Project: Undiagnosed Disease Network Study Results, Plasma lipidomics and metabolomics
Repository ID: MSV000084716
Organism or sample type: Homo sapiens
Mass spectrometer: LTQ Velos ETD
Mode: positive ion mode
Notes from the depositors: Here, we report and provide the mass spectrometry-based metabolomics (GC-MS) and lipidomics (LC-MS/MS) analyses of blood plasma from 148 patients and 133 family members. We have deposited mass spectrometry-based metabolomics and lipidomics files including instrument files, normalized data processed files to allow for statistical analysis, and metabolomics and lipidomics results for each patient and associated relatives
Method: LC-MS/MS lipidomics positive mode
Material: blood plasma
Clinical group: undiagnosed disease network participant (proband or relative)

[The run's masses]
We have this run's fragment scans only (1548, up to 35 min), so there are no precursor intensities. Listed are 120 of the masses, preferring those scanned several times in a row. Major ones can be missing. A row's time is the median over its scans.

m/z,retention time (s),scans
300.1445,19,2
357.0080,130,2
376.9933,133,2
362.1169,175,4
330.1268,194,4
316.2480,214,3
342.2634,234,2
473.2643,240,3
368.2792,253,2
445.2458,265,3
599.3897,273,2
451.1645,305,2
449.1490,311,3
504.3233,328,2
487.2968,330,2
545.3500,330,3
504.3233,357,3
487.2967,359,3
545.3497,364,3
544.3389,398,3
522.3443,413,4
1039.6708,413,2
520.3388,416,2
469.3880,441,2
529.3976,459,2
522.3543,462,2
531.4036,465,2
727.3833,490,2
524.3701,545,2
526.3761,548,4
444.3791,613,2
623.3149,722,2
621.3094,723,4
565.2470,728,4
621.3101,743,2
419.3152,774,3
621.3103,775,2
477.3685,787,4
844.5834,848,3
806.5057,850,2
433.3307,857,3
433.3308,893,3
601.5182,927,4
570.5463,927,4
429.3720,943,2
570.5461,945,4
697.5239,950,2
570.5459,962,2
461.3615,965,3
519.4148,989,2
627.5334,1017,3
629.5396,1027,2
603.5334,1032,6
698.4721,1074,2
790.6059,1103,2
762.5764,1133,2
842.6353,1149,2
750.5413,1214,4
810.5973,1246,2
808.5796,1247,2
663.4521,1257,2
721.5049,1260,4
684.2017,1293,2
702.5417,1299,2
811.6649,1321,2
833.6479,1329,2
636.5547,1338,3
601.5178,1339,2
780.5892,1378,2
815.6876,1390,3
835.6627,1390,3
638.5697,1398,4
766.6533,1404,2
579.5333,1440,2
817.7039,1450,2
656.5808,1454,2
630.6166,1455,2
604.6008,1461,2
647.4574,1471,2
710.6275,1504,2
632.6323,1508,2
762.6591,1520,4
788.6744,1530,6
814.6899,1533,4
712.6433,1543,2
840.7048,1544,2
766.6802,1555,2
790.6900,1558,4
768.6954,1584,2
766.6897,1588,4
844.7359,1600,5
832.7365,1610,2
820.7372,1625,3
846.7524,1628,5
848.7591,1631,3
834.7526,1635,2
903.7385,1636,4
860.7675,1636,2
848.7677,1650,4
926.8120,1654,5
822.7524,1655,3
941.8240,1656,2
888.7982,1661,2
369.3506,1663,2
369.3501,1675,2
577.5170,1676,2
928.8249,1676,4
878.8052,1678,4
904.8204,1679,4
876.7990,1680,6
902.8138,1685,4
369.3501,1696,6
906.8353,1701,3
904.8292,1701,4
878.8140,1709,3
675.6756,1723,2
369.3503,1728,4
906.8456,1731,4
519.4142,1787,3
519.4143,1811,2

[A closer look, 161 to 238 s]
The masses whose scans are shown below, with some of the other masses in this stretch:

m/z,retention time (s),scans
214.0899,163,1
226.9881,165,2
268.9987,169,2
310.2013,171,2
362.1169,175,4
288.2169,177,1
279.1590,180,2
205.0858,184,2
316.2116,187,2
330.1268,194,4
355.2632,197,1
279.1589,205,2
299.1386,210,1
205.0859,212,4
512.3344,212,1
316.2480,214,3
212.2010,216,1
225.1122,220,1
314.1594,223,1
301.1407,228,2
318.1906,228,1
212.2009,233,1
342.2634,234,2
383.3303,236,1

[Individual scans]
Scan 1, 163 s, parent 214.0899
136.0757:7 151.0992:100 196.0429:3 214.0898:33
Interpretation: Likely formula C10H15NO2S ([M+H]+, ion C10H16NO2S+). (p = 0.96). Likely class: Pyridines and derivatives.
Candidates for C10H15NO2S [M+H]+, with the chance of each:
4-methoxy-3,5-dimethyl-2-(methylsulfinylmethyl)pyridine, COc1c(C)cnc(CS(C)=O)c1C, p=15%
other, p=85%
Assigned peaks:
136.0757: C8H10NO+
151.0992: C9H13NO+•
214.0898: C10H16NO2S+ (precursor)

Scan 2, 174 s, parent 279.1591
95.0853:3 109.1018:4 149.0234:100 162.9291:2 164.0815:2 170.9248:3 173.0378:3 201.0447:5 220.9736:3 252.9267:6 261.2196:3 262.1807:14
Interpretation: Likely formula C16H22O4 ([M+H]+, ion C16H23O4+). (p = 0.81). Likely class: Benzene and substituted derivatives. This scan alone may not settle the call.
Candidates for C16H22O4 [M+H]+, with the chance of each:
Diisobutyl phthalate, CC(C)COC(=O)c1ccccc1C(=O)OCC(C)C, p=15%
Octyl hydrogen phthalate, CCCCCCCCOC(=O)c1ccccc1C(=O)O, p=6%
Dibutyl phthalate, CCCCOC(=O)c1ccccc1C(=O)OCCCC, p=5%
other, p=74%
Assigned peaks:
149.0234: C8H5O3+

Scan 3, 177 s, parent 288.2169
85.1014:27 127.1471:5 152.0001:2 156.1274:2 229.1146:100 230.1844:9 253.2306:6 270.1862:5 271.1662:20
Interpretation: Best ion formula, uncertain: C15H30NO4+. This scan alone may not settle the call. Much of the strong signal is not assigned to this ion.

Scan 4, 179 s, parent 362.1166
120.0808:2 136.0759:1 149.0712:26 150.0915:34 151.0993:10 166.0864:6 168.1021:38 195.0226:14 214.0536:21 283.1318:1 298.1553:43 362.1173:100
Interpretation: Level 3: C17H19N3O4S | [M+H]+ | Omeprazole sulfone or isomer | COc1ccc2[nH]c(S(=O)(=O)Cc3ncc(C)c(OC)c3C)nc2c1. Compound class: Organoheterocyclic compounds > Benzimidazoles.
Assigned peaks:
120.0808: C8H10N+
136.0759: C8H10NO+
149.0712: C8H9N2O+
150.0915: C9H12NO+
151.0993: C9H13NO+•
166.0864: C9H12NO2+
168.1021: C9H14NO2+
214.0536: C9H12NO3S+
298.1553: C17H20N3O2+
362.1173: C17H20N3O4S+ (precursor)

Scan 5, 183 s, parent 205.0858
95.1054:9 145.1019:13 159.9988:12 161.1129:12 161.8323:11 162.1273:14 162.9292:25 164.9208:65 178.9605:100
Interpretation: Reads as inorganic or metal-containing ion. (p = 0.80)

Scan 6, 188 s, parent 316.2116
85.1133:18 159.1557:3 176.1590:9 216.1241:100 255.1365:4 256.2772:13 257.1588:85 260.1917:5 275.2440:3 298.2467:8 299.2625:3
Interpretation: Best ion formula, uncertain: C16H30NO5+. This scan alone may not settle the call. Much of the strong signal is not assigned to this ion.

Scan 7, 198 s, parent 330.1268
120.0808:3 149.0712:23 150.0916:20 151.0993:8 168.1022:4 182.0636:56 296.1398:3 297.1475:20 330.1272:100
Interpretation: Ufiprazole, C17H19N3O2S, [M+H]+, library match (level 2). SMILES COc1ccc2nc(SCc3ncc(C)c(OC)c3C)[nH]c2c1. (Benzimidazoles).
Assigned peaks:
149.0712: C8H9N2O+
150.0916: C9H12NO+
151.0993: C9H13NO+•
168.1022: C9H14NO2+
182.0636: C9H12NOS+
297.1475: C17H19N3O2+•
330.1272: C17H20N3O2S+ (precursor)

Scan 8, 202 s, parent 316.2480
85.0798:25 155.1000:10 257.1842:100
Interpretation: Best ion formula, uncertain: C17H34NO4+. Much of the strong signal is not assigned to this ion.

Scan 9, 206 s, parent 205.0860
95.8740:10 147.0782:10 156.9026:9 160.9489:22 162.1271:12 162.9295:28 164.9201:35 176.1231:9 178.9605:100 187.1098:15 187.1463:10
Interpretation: Reads as inorganic or metal-containing ion. (p = 0.80)

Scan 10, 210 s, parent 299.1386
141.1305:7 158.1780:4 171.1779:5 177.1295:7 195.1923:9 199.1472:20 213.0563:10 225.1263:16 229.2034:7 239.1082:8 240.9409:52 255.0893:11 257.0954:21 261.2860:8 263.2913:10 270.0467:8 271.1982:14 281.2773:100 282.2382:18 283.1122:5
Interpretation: Best ion formula, uncertain: C17H19N2O3+. This scan alone may not settle the call. Much of the strong signal is not assigned to this ion.

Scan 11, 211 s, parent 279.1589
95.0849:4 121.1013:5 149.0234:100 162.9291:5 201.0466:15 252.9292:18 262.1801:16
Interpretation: Likely formula C16H22O4 ([M+H]+, ion C16H23O4+). (p = 0.94). Likely class: Benzene and substituted derivatives.
Assigned peaks:
121.1013: C9H13+
149.0234: C8H5O3+

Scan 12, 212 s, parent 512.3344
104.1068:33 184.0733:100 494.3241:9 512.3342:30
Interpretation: Tentatively the lipid LPC 16:0;O (C24H50NO8P, [M+H]+). (p = 0.99).
Assigned peaks:
104.1068: C5H14NO+
184.0733: C5H15NO4P+
494.3241: C24H49NO7P+
512.3342: C24H51NO8P+ (precursor)

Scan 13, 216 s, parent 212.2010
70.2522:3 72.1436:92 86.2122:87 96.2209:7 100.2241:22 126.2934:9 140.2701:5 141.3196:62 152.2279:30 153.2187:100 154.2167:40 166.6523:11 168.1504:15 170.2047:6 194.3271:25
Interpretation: Best ion formula, uncertain: C13H26NO+. This scan alone may not settle the call. Much of the strong signal is not assigned to this ion.

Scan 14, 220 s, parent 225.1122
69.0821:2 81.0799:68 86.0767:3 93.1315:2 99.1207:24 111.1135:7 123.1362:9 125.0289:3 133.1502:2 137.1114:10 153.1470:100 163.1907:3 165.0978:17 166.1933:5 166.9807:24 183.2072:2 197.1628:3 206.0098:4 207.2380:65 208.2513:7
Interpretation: Best ion formula, uncertain: C12H17O4+. This scan alone may not settle the call. Much of the strong signal is not assigned to this ion.

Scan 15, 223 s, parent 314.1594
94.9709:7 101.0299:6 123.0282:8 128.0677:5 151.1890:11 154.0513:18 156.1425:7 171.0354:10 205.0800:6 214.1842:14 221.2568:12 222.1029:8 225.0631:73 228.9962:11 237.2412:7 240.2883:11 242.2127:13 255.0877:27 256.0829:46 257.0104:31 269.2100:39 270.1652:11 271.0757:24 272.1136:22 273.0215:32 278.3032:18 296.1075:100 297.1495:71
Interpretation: The ion is C15H24NO6+. This scan alone may not settle the call. Much of the strong signal is not assigned to this ion.

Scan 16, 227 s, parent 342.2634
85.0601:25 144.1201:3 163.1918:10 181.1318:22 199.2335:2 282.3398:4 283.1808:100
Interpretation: Best ion formula, uncertain: C19H36NO4+. This scan alone may not settle the call. Much of the strong signal is not assigned to this ion.

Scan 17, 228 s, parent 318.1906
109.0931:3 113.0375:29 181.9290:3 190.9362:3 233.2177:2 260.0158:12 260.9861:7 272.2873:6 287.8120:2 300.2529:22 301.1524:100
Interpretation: Best ion formula, uncertain: C15H28NO6+. This scan alone may not settle the call.

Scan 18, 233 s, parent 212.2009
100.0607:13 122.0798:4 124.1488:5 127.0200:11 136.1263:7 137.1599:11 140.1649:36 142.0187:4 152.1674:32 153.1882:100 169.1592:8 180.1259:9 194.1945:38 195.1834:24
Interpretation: Best ion formula, uncertain: C13H26NO+. This scan alone may not settle the call. Much of the strong signal is not assigned to this ion.

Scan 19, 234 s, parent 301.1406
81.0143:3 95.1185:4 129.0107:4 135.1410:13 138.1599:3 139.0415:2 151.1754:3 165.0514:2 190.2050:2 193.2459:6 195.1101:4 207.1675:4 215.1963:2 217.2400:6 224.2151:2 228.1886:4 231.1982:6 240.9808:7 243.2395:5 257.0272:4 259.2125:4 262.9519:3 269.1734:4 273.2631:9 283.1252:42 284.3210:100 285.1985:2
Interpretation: Best ion formula, uncertain: C16H22NaO4+. This scan alone may not settle the call. Much of the strong signal is not assigned to this ion.

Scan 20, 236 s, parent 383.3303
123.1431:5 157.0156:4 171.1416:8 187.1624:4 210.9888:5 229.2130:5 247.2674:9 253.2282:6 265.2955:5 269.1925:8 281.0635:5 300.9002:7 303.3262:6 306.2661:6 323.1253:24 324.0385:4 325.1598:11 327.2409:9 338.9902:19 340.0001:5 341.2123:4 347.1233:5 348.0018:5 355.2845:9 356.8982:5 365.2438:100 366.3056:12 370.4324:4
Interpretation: Best ion formula, uncertain: C27H43O+. This scan alone may not settle the call. Much of the strong signal is not assigned to this ion.

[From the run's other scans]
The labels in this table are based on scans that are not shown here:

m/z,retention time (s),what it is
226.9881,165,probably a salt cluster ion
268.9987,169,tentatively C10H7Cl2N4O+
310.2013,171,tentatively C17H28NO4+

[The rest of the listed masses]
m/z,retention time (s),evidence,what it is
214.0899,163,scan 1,probably C10H15NO2S [M+H]+
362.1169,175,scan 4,"tentatively Omeprazole sulfone or an isomer, C17H19N3O4S [M+H]+"
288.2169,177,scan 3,tentatively C15H30NO4+ (the spectrum may be mixed)
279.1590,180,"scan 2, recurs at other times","probably C16H22O4 [M+H]+ (perhaps background, or a peak's tail)"
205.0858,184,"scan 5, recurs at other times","probably an inorganic or metal-containing ion (perhaps background, or a peak's tail)"
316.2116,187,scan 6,tentatively C16H30NO5+ (the spectrum may be mixed)
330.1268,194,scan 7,"putatively Ufiprazole, C17H19N3O2S [M+H]+"
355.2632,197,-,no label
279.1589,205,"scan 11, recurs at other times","probably C16H22O4 [M+H]+ (perhaps background, or a peak's tail)"
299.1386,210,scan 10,tentatively C17H19N2O3+ (the spectrum may be mixed)
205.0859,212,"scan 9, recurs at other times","probably an inorganic or metal-containing ion (perhaps background, or a peak's tail)"
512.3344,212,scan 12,"tentatively LPC 16:0;O, C24H50NO8P [M+H]+"
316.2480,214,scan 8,tentatively C17H34NO4+ (the spectrum may be mixed)
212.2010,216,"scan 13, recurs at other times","tentatively C13H26NO+ (the spectrum may be mixed) (perhaps background, or a peak's tail)"
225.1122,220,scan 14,tentatively C12H17O4+ (the spectrum may be mixed)
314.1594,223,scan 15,probably C15H24NO6+ (the spectrum may be mixed)
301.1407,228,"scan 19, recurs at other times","tentatively C16H22NaO4+ (the spectrum may be mixed) (perhaps background, or a peak's tail)"
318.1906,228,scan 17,tentatively C15H28NO6+
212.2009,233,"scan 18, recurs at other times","tentatively C13H26NO+ (the spectrum may be mixed) (perhaps background, or a peak's tail)"
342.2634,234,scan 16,tentatively C19H36NO4+ (the spectrum may be mixed)
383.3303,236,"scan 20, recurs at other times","tentatively C27H43O+ (the spectrum may be mixed) (perhaps background, or a peak's tail)"